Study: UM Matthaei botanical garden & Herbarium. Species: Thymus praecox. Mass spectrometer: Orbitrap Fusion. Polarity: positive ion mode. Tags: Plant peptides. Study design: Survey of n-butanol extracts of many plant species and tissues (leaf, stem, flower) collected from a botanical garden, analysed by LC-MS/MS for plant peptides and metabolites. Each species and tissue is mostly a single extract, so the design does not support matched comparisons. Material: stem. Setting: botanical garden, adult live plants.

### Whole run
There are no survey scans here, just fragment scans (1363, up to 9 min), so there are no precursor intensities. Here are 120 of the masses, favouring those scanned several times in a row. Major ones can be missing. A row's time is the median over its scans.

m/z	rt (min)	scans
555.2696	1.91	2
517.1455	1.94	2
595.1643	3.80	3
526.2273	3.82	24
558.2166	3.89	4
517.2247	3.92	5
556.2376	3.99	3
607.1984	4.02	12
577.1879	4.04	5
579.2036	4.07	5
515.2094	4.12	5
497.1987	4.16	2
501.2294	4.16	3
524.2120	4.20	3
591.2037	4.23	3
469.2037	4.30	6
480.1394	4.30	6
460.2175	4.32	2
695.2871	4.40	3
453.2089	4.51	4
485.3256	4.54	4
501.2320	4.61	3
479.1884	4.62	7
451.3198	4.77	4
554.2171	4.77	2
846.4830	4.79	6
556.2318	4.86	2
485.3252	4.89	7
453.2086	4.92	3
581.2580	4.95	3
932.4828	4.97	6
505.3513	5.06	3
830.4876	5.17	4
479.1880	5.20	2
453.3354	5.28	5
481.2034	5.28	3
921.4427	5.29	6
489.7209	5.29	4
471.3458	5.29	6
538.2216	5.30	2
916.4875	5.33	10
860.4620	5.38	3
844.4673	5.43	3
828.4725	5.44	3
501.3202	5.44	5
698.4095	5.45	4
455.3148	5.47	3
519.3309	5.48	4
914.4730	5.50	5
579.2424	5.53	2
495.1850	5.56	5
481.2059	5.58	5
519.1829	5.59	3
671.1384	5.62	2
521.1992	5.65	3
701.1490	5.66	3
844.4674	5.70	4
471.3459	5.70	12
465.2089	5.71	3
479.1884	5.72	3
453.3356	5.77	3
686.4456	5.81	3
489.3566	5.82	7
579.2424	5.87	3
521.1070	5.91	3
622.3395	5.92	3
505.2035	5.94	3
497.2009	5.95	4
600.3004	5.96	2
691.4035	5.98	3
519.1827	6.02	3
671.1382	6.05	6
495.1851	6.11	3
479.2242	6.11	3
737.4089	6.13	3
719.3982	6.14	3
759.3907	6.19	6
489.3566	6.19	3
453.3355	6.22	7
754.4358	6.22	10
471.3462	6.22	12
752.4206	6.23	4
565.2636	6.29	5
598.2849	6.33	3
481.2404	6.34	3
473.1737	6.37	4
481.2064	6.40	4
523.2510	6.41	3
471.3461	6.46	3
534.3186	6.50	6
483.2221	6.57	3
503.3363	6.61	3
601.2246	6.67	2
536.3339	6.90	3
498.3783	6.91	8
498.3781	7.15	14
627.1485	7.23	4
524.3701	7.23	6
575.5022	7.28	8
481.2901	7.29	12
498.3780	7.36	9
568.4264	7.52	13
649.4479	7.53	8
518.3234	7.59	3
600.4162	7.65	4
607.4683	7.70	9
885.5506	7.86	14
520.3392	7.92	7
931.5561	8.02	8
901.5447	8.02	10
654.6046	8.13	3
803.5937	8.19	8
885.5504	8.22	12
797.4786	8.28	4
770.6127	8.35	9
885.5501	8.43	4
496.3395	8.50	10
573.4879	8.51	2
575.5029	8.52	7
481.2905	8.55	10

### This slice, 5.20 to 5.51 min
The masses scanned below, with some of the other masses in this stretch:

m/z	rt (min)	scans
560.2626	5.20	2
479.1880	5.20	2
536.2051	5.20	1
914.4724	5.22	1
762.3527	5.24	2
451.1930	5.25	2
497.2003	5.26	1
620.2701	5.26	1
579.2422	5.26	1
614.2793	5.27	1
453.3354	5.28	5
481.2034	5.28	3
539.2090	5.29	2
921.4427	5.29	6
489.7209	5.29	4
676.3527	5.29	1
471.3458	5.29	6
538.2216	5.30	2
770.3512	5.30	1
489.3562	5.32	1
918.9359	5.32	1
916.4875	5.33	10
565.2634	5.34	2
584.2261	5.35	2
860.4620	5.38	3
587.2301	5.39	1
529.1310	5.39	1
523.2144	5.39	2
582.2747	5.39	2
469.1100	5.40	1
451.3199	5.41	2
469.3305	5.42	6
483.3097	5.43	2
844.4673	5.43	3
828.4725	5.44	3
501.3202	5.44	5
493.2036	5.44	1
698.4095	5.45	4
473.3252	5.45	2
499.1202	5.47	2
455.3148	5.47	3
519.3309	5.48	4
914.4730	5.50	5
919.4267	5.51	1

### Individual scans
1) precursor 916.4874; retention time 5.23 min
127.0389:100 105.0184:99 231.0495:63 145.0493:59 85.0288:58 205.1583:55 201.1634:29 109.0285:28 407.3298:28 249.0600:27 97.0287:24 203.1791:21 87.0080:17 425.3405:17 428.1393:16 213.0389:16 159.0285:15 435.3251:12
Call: Ion C45H74NO18+, likely [M+NH4]+ of C45H70O18; structure open.
Annotated peaks: 435.3251: C30H43O2+; 428.1393: C15H26NO13+; 425.3405: C29H45O2+; 407.3298: C29H43O+; 249.0600: C9H13O8+; 231.0495: C9H11O7+; 213.0389: C9H9O6+; 205.1583: C14H21O+; 203.1791: C15H23+; 201.1634: C15H21+; 159.0285: C6H7O5+; 145.0493: C6H9O4+; 127.0389: C6H7O3+; 109.0285: C6H5O2+; 105.0184: C3H5O4+; 97.0287: C5H5O2+; 87.0080: C3H3O3+; 85.0288: C4H5O2+

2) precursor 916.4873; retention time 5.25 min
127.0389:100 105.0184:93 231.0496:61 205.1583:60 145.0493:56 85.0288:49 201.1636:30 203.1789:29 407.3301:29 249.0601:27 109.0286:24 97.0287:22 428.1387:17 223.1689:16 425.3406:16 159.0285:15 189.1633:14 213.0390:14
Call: Ion C45H74NO18+, likely [M+NH4]+ of C45H70O18; structure open.
Annotated peaks: 428.1387: C15H26NO13+; 425.3406: C29H45O2+; 407.3301: C29H43O+; 249.0601: C9H13O8+; 231.0496: C9H11O7+; 223.1689: C14H23O2+; 213.0390: C9H9O6+; 205.1583: C14H21O+; 203.1789: C15H23+; 201.1636: C15H21+; 189.1633: C14H21+; 159.0285: C6H7O5+; 145.0493: C6H9O4+; 127.0389: C6H7O3+; 109.0286: C6H5O2+; 105.0184: C3H5O4+; 97.0287: C5H5O2+; 85.0288: C4H5O2+

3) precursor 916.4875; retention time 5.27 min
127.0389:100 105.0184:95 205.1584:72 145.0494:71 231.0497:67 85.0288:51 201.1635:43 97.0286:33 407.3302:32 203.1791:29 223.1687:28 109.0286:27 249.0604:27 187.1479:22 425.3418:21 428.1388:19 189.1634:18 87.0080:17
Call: Ion C45H74NO18+, likely [M+NH4]+ of C45H70O18; structure open.
Annotated peaks: 428.1388: C15H26NO13+; 425.3418: C29H45O2+; 407.3302: C29H43O+; 249.0604: C9H13O8+; 231.0497: C9H11O7+; 223.1687: C14H23O2+; 205.1584: C14H21O+; 203.1791: C15H23+; 201.1635: C15H21+; 189.1634: C14H21+; 187.1479: C14H19+; 145.0494: C6H9O4+; 127.0389: C6H7O3+; 109.0286: C6H5O2+; 105.0184: C3H5O4+; 97.0286: C5H5O2+; 87.0080: C3H3O3+; 85.0288: C4H5O2+

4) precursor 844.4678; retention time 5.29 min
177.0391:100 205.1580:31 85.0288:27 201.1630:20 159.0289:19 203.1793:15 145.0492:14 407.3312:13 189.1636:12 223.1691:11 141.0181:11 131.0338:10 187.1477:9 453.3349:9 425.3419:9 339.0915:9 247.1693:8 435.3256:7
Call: Ion C42H70NO16+, likely [M+NH4]+ of C42H66O16; structure open.
Annotated peaks: 453.3349: C30H45O3+; 435.3256: C30H43O2+; 425.3419: C29H45O2+; 407.3312: C29H43O+; 339.0915: C12H19O11+; 247.1693: C16H23O2+; 223.1691: C14H23O2+; 205.1580: C14H21O+; 203.1793: C15H23+; 201.1630: C15H21+; 189.1636: C14H21+; 187.1477: C14H19+; 177.0391: C6H9O6+; 159.0289: C6H7O5+; 145.0492: C6H9O4+; 141.0181: C6H5O4+; 131.0338: C5H7O4+; 85.0288: C4H5O2+

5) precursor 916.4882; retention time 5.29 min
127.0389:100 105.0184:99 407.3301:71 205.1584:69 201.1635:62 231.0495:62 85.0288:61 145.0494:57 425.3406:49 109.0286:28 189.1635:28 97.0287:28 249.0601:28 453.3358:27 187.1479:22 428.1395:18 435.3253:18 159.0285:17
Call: Ion C45H74NO18+, likely [M+NH4]+ of C45H70O18; structure open.
Annotated peaks: 453.3358: C30H45O3+; 435.3253: C30H43O2+; 428.1395: C15H26NO13+; 425.3406: C29H45O2+; 407.3301: C29H43O+; 249.0601: C9H13O8+; 231.0495: C9H11O7+; 205.1584: C14H21O+; 201.1635: C15H21+; 189.1635: C14H21+; 187.1479: C14H19+; 159.0285: C6H7O5+; 145.0494: C6H9O4+; 127.0389: C6H7O3+; 109.0286: C6H5O2+; 105.0184: C3H5O4+; 97.0287: C5H5O2+; 85.0288: C4H5O2+

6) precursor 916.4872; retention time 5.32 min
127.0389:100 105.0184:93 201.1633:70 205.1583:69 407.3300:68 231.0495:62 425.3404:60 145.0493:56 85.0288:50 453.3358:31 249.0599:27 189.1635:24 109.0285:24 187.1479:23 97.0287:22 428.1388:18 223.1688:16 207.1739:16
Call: Ion C45H74NO18+, likely [M+NH4]+ of C45H70O18; structure open.
Annotated peaks: 453.3358: C30H45O3+; 428.1388: C15H26NO13+; 425.3404: C29H45O2+; 407.3300: C29H43O+; 249.0599: C9H13O8+; 231.0495: C9H11O7+; 223.1688: C14H23O2+; 207.1739: C14H23O+; 205.1583: C14H21O+; 201.1633: C15H21+; 189.1635: C14H21+; 187.1479: C14H19+; 145.0493: C6H9O4+; 127.0389: C6H7O3+; 109.0285: C6H5O2+; 105.0184: C3H5O4+; 97.0287: C5H5O2+; 85.0288: C4H5O2+

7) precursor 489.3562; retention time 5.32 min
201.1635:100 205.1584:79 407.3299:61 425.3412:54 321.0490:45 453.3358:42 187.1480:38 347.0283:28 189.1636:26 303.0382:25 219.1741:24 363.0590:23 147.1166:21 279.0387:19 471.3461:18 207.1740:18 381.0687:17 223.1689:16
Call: Ion C30H49O5+, likely [M+H]+ of C30H48O5; structure open. Class: Prenol lipids.
Annotated peaks: 471.3461: C30H47O4+ (H2O lost); 453.3358: C30H45O3+ (2 H2O lost); 425.3412: C29H45O2+ (CH2O2 + H2O lost); 407.3299: C29H43O+; 223.1689: C14H23O2+; 219.1741: C15H23O+; 207.1740: C14H23O+; 205.1584: C14H21O+; 201.1635: C15H21+; 189.1636: C14H21+; 187.1480: C14H19+; 147.1166: C11H15+

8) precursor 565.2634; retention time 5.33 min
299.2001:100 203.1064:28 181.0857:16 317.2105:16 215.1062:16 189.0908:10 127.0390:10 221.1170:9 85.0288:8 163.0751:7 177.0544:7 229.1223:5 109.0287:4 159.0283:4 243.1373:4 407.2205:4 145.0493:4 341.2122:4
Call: Ion C29H41O11+, likely [M+H]+ of C29H40O11; structure open. Class: Prenol lipids.
Annotated peaks: 407.2205: C26H31O4+; 317.2105: C20H29O3+; 299.2001: C20H27O2+; 243.1373: C16H19O2+; 229.1223: C15H17O2+; 221.1170: C13H17O3+; 215.1062: C14H15O2+; 203.1064: C13H15O2+; 189.0908: C12H13O2+; 181.0857: C10H13O3+; 177.0544: C10H9O3+; 163.0751: C10H11O2+; 159.0283: C6H7O5+; 127.0390: C6H7O3+; 109.0287: C6H5O2+; 85.0288: C4H5O2+

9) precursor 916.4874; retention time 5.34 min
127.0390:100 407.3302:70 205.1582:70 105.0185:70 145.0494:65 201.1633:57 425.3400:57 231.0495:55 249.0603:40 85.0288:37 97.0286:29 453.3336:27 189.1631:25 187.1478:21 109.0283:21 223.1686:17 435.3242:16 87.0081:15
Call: Ion C45H74NO18+, likely [M+NH4]+ of C45H70O18; structure open.
Annotated peaks: 453.3336: C30H45O3+; 435.3242: C30H43O2+; 425.3400: C29H45O2+; 407.3302: C29H43O+; 249.0603: C9H13O8+; 231.0495: C9H11O7+; 223.1686: C14H23O2+; 205.1582: C14H21O+; 201.1633: C15H21+; 189.1631: C14H21+; 187.1478: C14H19+; 145.0494: C6H9O4+; 127.0390: C6H7O3+; 109.0283: C6H5O2+; 105.0185: C3H5O4+; 97.0286: C5H5O2+; 87.0081: C3H3O3+; 85.0288: C4H5O2+

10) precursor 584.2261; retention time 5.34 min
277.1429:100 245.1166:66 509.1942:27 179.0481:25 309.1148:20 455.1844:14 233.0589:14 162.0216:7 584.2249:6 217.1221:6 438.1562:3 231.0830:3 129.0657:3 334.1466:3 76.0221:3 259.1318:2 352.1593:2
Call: Precursor loses C2H5NO2 to 509.1942, C5H7NO3 to 455.1844. No formula scored well. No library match.

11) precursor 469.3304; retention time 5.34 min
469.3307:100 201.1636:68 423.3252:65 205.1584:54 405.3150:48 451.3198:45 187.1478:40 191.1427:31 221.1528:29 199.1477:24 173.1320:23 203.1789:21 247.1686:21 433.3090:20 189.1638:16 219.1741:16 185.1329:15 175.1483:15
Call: The ion is C30H45O4+. Class: Prenol lipids.
Annotated peaks: 469.3307: C30H45O4+ (precursor); 451.3198: C30H43O3+ (H2O lost); 433.3090: C30H41O2+ (2 H2O lost); 423.3252: C29H43O2+ (CH2O2 lost); 405.3150: C29H41O+ (CH2O2 + H2O lost); 247.1686: C16H23O2+; 221.1528: C14H21O2+; 219.1741: C15H23O+; 205.1584: C14H21O+; 203.1789: C15H23+; 201.1636: C15H21+; 199.1477: C15H19+; 191.1427: C13H19O+; 189.1638: C14H21+; 187.1478: C14H19+; 185.1329: C14H17+; 175.1483: C13H19+; 173.1320: C13H17+

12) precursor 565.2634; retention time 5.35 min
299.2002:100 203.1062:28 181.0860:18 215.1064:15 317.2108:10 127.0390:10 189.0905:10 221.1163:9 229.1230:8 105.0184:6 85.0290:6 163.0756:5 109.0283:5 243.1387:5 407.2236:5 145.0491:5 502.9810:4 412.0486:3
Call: Ion C29H41O11+, likely [M+H]+ of C29H40O11; structure open. Class: Prenol lipids.
Annotated peaks: 317.2108: C20H29O3+; 299.2002: C20H27O2+; 243.1387: C16H19O2+; 229.1230: C15H17O2+; 221.1163: C13H17O3+; 215.1064: C14H15O2+; 203.1062: C13H15O2+; 189.0905: C12H13O2+; 181.0860: C10H13O3+; 163.0756: C10H11O2+; 145.0491: C6H9O4+; 127.0390: C6H7O3+; 109.0283: C6H5O2+; 105.0184: C3H5O4+; 85.0290: C4H5O2+

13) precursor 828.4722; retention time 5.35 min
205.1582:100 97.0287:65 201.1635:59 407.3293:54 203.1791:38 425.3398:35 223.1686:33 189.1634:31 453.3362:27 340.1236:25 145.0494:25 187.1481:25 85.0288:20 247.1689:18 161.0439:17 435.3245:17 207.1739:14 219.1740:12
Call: The ion is C42H70NO15+. Class: Prenol lipids.
Annotated peaks: 453.3362: C30H45O3+; 435.3245: C30H43O2+; 425.3398: C29H45O2+; 407.3293: C29H43O+; 340.1236: C12H22NO10+; 247.1689: C16H23O2+; 223.1686: C14H23O2+; 219.1740: C15H23O+; 207.1739: C14H23O+; 205.1582: C14H21O+; 203.1791: C15H23+; 201.1635: C15H21+; 189.1634: C14H21+; 187.1481: C14H19+; 161.0439: C6H9O5+; 145.0494: C6H9O4+; 97.0287: C5H5O2+; 85.0288: C4H5O2+

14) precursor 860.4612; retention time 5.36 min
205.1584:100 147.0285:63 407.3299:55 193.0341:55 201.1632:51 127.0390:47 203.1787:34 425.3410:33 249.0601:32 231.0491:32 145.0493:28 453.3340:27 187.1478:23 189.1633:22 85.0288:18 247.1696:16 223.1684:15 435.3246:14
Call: Ion C42H70NO17+, likely [M+NH4]+ of C42H66O17; structure open.
Annotated peaks: 453.3340: C30H45O3+; 435.3246: C30H43O2+; 425.3410: C29H45O2+; 407.3299: C29H43O+; 249.0601: C9H13O8+; 247.1696: C16H23O2+; 231.0491: C9H11O7+; 223.1684: C14H23O2+; 205.1584: C14H21O+; 203.1787: C15H23+; 201.1632: C15H21+; 193.0341: C6H9O7+; 189.1633: C14H21+; 187.1478: C14H19+; 147.0285: C5H7O5+; 145.0493: C6H9O4+; 127.0390: C6H7O3+; 85.0288: C4H5O2+

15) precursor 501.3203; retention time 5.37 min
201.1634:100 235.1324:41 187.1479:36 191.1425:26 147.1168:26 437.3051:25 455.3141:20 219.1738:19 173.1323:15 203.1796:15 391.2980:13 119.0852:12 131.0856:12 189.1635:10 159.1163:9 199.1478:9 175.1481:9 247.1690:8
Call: The ion is C30H45O6+. Class: Prenol lipids.
Annotated peaks: 455.3141: C29H43O4+ (CH2O2 lost); 437.3051: C29H41O3+ (CH2O2 + H2O lost); 391.2980: C28H39O+ (C2H6O5 lost); 247.1690: C16H23O2+; 235.1324: C14H19O3+; 219.1738: C15H23O+; 203.1796: C15H23+; 201.1634: C15H21+; 199.1478: C15H19+; 191.1425: C13H19O+; 189.1635: C14H21+; 187.1479: C14H19+; 175.1481: C13H19+; 173.1323: C13H17+; 159.1163: C12H15+; 147.1168: C11H15+; 131.0856: C10H11+; 119.0852: C9H11+

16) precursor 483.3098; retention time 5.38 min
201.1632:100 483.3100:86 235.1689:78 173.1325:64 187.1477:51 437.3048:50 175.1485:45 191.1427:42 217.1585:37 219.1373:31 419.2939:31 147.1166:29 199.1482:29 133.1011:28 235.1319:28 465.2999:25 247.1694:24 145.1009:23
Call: The ion is C30H43O5+.
Annotated peaks: 483.3100: C30H43O5+ (precursor); 465.2999: C30H41O4+ (H2O lost); 437.3048: C29H41O3+ (CH2O2 lost); 419.2939: C29H39O2+ (CH2O2 + H2O lost); 247.1694: C16H23O2+; 235.1689: C15H23O2+; 235.1319: C14H19O3+; 219.1373: C14H19O2+; 217.1585: C15H21O+; 201.1632: C15H21+; 199.1482: C15H19+; 191.1427: C13H19O+; 187.1477: C14H19+; 175.1485: C13H19+; 173.1325: C13H17+; 147.1166: C11H15+; 145.1009: C11H13+; 133.1011: C10H13+

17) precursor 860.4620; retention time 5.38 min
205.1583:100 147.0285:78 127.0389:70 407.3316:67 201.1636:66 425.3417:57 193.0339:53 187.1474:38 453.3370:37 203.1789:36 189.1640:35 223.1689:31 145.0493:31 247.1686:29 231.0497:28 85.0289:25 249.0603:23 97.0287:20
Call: Ion C42H70NO17+, likely [M+NH4]+ of C42H66O17; structure open.
Annotated peaks: 453.3370: C30H45O3+; 425.3417: C29H45O2+; 407.3316: C29H43O+; 249.0603: C9H13O8+; 247.1686: C16H23O2+; 231.0497: C9H11O7+; 223.1689: C14H23O2+; 205.1583: C14H21O+; 203.1789: C15H23+; 201.1636: C15H21+; 193.0339: C6H9O7+; 189.1640: C14H21+; 187.1474: C14H19+; 147.0285: C5H7O5+; 145.0493: C6H9O4+; 127.0389: C6H7O3+; 97.0287: C5H5O2+; 85.0289: C4H5O2+

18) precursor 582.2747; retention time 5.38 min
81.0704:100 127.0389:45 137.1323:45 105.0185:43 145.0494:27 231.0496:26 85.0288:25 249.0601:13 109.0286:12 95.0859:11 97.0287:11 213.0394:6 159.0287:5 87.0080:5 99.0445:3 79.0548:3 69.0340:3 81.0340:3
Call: Ion C25H44NO14+, likely [M+NH4]+ of C25H40O14; structure open.
Annotated peaks: 249.0601: C9H13O8+; 231.0496: C9H11O7+; 213.0394: C9H9O6+; 159.0287: C6H7O5+; 145.0494: C6H9O4+; 137.1323: C10H17+; 127.0389: C6H7O3+; 109.0286: C6H5O2+; 105.0185: C3H5O4+; 97.0287: C5H5O2+; 95.0859: C7H11+; 87.0080: C3H3O3+; 85.0288: C4H5O2+; 81.0704: C6H9+

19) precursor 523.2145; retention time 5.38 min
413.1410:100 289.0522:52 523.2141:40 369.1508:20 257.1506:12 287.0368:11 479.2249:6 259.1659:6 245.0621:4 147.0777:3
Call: Ion C24H36NaO11+, likely [M+Na]+ of C24H36O11; structure open.
Annotated peaks: 523.2141: C24H36NaO11+ (precursor); 479.2249: C23H36NaO9+ (CO2 lost); 413.1410: C17H26NaO10+ (C7H10O lost); 369.1508: C16H26NaO8+ (C8H10O3 lost); 289.0522: C9H14NaO9+; 287.0368: C9H12NaO9+; 259.1659: C15H24NaO2+; 257.1506: C15H22NaO2+

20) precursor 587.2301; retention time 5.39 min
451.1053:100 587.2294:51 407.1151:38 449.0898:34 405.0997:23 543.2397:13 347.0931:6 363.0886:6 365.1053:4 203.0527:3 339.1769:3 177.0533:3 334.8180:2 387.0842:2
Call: Appears at about the same time as scan 18, and together they fit one molecule, C25H40O14, as [M+NH4]+ there and [M+Na]+ here. So this ion is probably C25H40NaO14+.
Annotated peaks: 587.2294: C25H40NaO14+ (precursor); 543.2397: C24H40NaO12+ (CO2 lost); 407.1151: C14H24NaO12+ (C11H16O2 lost); 405.0997: C14H22NaO12+ (C11H18O2 lost); 365.1053: C12H22NaO11+; 363.0886: C12H20NaO11+; 347.0931: C12H20NaO10+

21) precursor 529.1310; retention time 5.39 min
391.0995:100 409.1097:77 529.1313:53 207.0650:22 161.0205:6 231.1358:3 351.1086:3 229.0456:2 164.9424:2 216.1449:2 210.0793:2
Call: Ion C24H26NaO12+, likely [M+Na]+ of C24H26O12; structure open. Class: Cinnamic acids and derivatives.
Annotated peaks: 529.1313: C24H26NaO12+ (precursor); 409.1097: C17H22NaO10+ (C7H4O2 lost); 391.0995: C17H20NaO9+ (C7H6O3 lost); 207.0650: C11H11O4+; 161.0205: C7H6NaO3+

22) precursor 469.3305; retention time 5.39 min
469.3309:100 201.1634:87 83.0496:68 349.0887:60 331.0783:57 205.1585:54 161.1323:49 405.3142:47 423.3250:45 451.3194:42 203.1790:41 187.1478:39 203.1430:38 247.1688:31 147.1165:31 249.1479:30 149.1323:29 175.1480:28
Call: The ion is C30H45O4+. Class: Prenol lipids.
Annotated peaks: 469.3309: C30H45O4+ (precursor); 451.3194: C30H43O3+ (H2O lost); 423.3250: C29H43O2+ (CH2O2 lost); 405.3142: C29H41O+ (CH2O2 + H2O lost); 249.1479: C15H21O3+; 247.1688: C16H23O2+; 205.1585: C14H21O+; 203.1790: C15H23+; 203.1430: C14H19O+; 201.1634: C15H21+; 187.1478: C14H19+; 175.1480: C13H19+; 161.1323: C12H17+; 149.1323: C11H17+; 147.1165: C11H15+; 83.0496: C5H7O+

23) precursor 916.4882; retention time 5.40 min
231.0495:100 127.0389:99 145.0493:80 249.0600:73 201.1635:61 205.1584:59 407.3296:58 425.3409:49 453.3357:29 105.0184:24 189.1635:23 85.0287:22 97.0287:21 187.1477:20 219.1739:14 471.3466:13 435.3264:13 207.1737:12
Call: Ion C45H74NO18+, likely [M+NH4]+ of C45H70O18; structure open.
Annotated peaks: 471.3466: C30H47O4+; 453.3357: C30H45O3+; 435.3264: C30H43O2+; 425.3409: C29H45O2+; 407.3296: C29H43O+; 249.0600: C9H13O8+; 231.0495: C9H11O7+; 219.1739: C15H23O+; 207.1737: C14H23O+; 205.1584: C14H21O+; 201.1635: C15H21+; 189.1635: C14H21+; 187.1477: C14H19+; 145.0493: C6H9O4+; 127.0389: C6H7O3+; 105.0184: C3H5O4+; 97.0287: C5H5O2+; 85.0287: C4H5O2+

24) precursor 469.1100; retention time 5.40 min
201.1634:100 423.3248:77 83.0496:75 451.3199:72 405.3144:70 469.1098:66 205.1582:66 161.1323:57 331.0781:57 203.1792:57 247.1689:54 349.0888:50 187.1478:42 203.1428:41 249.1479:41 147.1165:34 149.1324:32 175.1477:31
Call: Best ion formula, uncertain: C22H22NaO10+.

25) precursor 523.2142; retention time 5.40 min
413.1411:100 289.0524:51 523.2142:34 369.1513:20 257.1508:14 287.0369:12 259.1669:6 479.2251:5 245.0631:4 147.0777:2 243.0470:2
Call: Ion C24H36NaO11+, likely [M+Na]+ of C24H36O11; structure open.
Annotated peaks: 523.2142: C24H36NaO11+ (precursor); 479.2251: C23H36NaO9+ (CO2 lost); 413.1411: C17H26NaO10+ (C7H10O lost); 369.1513: C16H26NaO8+ (C8H10O3 lost); 289.0524: C9H14NaO9+; 287.0369: C9H12NaO9+; 259.1669: C15H24NaO2+; 257.1508: C15H22NaO2+

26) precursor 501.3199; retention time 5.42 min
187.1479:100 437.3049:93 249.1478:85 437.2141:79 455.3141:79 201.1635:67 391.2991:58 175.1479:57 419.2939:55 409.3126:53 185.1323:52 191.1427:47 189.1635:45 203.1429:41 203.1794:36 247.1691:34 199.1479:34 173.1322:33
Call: The ion is C30H45O6+. Class: Prenol lipids.
Annotated peaks: 455.3141: C29H43O4+ (CH2O2 lost); 437.3049: C29H41O3+ (CH2O2 + H2O lost); 419.2939: C29H39O2+; 391.2991: C28H39O+ (C2H6O5 lost); 249.1478: C15H21O3+; 247.1691: C16H23O2+; 203.1794: C15H23+; 203.1429: C14H19O+; 201.1635: C15H21+; 199.1479: C15H19+; 191.1427: C13H19O+; 189.1635: C14H21+; 187.1479: C14H19+; 185.1323: C14H17+; 175.1479: C13H19+; 173.1322: C13H17+

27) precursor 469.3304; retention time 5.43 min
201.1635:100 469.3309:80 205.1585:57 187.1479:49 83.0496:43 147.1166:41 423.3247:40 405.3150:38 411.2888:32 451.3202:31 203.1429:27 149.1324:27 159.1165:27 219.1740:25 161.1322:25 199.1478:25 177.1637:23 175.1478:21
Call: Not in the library, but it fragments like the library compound (C=C(C)C1CCC2(C(=O)O)CCC3(C)C(CCC4C5(C)CCC(=O)C(C)(C)C5C(O)CC43C)C12) offset by -2.0157 = -H2. 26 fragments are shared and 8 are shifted. Formula C30H44O4, [M+H]+. The formula is firmer than the structure.
Annotated peaks: 469.3309: C30H45O4+ (precursor); 451.3202: C30H43O3+ (H2O lost); 405.3150: C29H41O+ (CH2O2 + H2O lost); 219.1740: C15H23O+; 205.1585: C14H21O+; 203.1429: C14H19O+; 201.1635: C15H21+; 199.1478: C15H19+; 187.1479: C14H19+; 177.1637: C13H21+; 175.1478: C13H19+; 161.1322: C12H17+; 159.1165: C12H15+; 149.1324: C11H17+; 147.1166: C11H15+

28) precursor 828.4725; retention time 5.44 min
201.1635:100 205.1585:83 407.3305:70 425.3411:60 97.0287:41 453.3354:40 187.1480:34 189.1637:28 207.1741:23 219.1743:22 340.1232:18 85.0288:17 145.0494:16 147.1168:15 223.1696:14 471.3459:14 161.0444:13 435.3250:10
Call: Ion C42H70NO15+, likely [M+NH4]+ of C42H66O15; structure open. Class: Prenol lipids.
Annotated peaks: 471.3459: C30H47O4+; 453.3354: C30H45O3+; 435.3250: C30H43O2+; 425.3411: C29H45O2+; 407.3305: C29H43O+; 340.1232: C12H22NO10+; 223.1696: C14H23O2+; 219.1743: C15H23O+; 207.1741: C14H23O+; 205.1585: C14H21O+; 201.1635: C15H21+; 189.1637: C14H21+; 187.1480: C14H19+; 161.0444: C6H9O5+; 147.1168: C11H15+; 145.0494: C6H9O4+; 97.0287: C5H5O2+; 85.0288: C4H5O2+

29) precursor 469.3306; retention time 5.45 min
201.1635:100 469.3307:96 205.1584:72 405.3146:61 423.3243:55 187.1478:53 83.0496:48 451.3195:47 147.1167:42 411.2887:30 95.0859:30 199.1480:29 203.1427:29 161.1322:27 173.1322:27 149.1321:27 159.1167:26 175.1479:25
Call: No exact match. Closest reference: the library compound, C=C(C)C1CCC2(C(=O)O)CCC3(C)C(CCC4C5(C)CCC(=O)C(C)(C)C5C(O)CC43C)C12 ([M+H]+ 471.3469), shifted by -2.0157 (-H2). 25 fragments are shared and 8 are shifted. Likely C30H44O4, observed as [M+H]+. Treat the relationship as a lead only.
Annotated peaks: 469.3307: C30H45O4+ (precursor); 451.3195: C30H43O3+ (H2O lost); 405.3146: C29H41O+ (CH2O2 + H2O lost); 205.1584: C14H21O+; 203.1427: C14H19O+; 201.1635: C15H21+; 199.1480: C15H19+; 187.1478: C14H19+; 175.1479: C13H19+; 173.1322: C13H17+; 161.1322: C12H17+; 159.1167: C12H15+; 149.1321: C11H17+; 147.1167: C11H15+; 95.0859: C7H11+

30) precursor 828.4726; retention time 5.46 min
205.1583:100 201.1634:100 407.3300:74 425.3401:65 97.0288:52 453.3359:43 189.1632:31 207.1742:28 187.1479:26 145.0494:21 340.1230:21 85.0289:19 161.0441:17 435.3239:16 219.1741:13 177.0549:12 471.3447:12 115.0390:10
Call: The ion is C42H70NO15+. Class: Prenol lipids.
Annotated peaks: 471.3447: C30H47O4+; 453.3359: C30H45O3+; 435.3239: C30H43O2+; 425.3401: C29H45O2+; 407.3300: C29H43O+; 340.1230: C12H22NO10+; 219.1741: C15H23O+; 207.1742: C14H23O+; 205.1583: C14H21O+; 201.1634: C15H21+; 189.1632: C14H21+; 187.1479: C14H19+; 177.0549: C10H9O3+; 161.0441: C6H9O5+; 145.0494: C6H9O4+; 115.0390: C5H7O3+; 97.0288: C5H5O2+; 85.0289: C4H5O2+

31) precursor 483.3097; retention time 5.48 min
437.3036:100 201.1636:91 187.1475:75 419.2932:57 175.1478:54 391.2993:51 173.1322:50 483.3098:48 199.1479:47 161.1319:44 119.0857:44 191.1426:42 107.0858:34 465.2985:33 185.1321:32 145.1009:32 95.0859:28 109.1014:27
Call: The ion is C30H43O5+. Class: Prenol lipids.
Annotated peaks: 483.3098: C30H43O5+ (precursor); 465.2985: C30H41O4+ (H2O lost); 437.3036: C29H41O3+ (CH2O2 lost); 419.2932: C29H39O2+ (CH2O2 + H2O lost); 391.2993: C28H39O+ (C2H4O4 lost); 201.1636: C15H21+; 199.1479: C15H19+; 191.1426: C13H19O+; 187.1475: C14H19+; 185.1321: C14H17+; 175.1478: C13H19+; 173.1322: C13H17+; 161.1319: C12H17+; 145.1009: C11H13+; 119.0857: C9H11+; 109.1014: C8H13+; 107.0858: C8H11+; 95.0859: C7H11+

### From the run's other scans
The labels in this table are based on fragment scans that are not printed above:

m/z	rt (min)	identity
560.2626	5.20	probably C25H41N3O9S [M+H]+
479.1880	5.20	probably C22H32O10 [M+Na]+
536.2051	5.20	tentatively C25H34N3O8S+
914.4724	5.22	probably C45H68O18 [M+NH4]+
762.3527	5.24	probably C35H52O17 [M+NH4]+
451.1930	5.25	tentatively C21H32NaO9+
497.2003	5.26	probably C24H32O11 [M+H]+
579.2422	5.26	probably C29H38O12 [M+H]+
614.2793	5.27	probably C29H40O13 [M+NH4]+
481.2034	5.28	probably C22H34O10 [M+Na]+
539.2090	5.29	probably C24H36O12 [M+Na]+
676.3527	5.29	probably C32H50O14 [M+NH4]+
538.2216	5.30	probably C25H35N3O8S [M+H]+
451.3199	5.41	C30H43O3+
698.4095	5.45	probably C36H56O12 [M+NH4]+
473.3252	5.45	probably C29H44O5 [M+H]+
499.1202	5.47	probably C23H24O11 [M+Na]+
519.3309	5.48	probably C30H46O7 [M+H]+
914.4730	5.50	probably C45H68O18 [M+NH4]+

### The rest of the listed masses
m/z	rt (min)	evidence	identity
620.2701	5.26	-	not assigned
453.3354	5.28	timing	probably [M+H-2H2O]+ of the molecule that gives 489.3562 (C30H48O5)
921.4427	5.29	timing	probably [M+Na]+ of the molecule that gives 916.4875 (C45H70O18)
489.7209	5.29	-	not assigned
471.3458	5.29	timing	probably [M+H-H2O]+ of the molecule that gives 489.3562 (C30H48O5)
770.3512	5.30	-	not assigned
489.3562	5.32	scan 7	probably C30H48O5 [M+H]+
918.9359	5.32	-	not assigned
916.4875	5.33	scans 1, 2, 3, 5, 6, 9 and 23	probably C45H70O18 [M+NH4]+
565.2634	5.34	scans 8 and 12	probably C29H40O11 [M+H]+
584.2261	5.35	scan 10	not assigned
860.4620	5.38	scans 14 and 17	probably C42H66O17 [M+NH4]+
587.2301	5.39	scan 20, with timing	probably [M+Na]+ of the molecule that gives 582.2747 (C25H40O14)
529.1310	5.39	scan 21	probably C24H26O12 [M+Na]+
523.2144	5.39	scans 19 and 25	probably C24H36O11 [M+Na]+
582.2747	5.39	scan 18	probably C25H40O14 [M+NH4]+
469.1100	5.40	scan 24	tentatively C22H22NaO10+
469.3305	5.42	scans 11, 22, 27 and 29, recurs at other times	probably C30H44O4 [M+H]+ (perhaps background, or a peak's tail)
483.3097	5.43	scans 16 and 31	C30H43O5+
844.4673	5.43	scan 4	probably C42H66O16 [M+NH4]+
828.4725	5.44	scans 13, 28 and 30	probably C42H66O15 [M+NH4]+
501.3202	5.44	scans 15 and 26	C30H45O6+
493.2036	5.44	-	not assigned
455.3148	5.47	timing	probably [M+H-H2O]+ of the molecule that gives 473.3252 (C29H44O5)
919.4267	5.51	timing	probably [M+Na]+ of the molecule that gives 914.4730 (C45H68O18)

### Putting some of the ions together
- At 5.32 min, 3 masses probably come from one molecule, C30H48O5: 489.3562 [M+H]+, 471.3458 [M+H-H2O]+ and 453.3354 [M+H-2H2O]+.
- At 5.33 min, 2 masses probably come from one molecule, C45H70O18: 916.4875 [M+NH4]+ and 921.4427 [M+Na]+.
- At 5.39 min, 2 masses probably come from one molecule, C25H40O14: 582.2747 [M+NH4]+ and 587.2301 [M+Na]+.
- At 5.45 min, 2 masses probably come from one molecule, C29H44O5: 473.3252 [M+H]+ and 455.3148 [M+H-H2O]+.
- At 5.50 min, 2 masses probably come from one molecule, C45H68O18: 914.4730 [M+NH4]+ and 919.4267 [M+Na]+.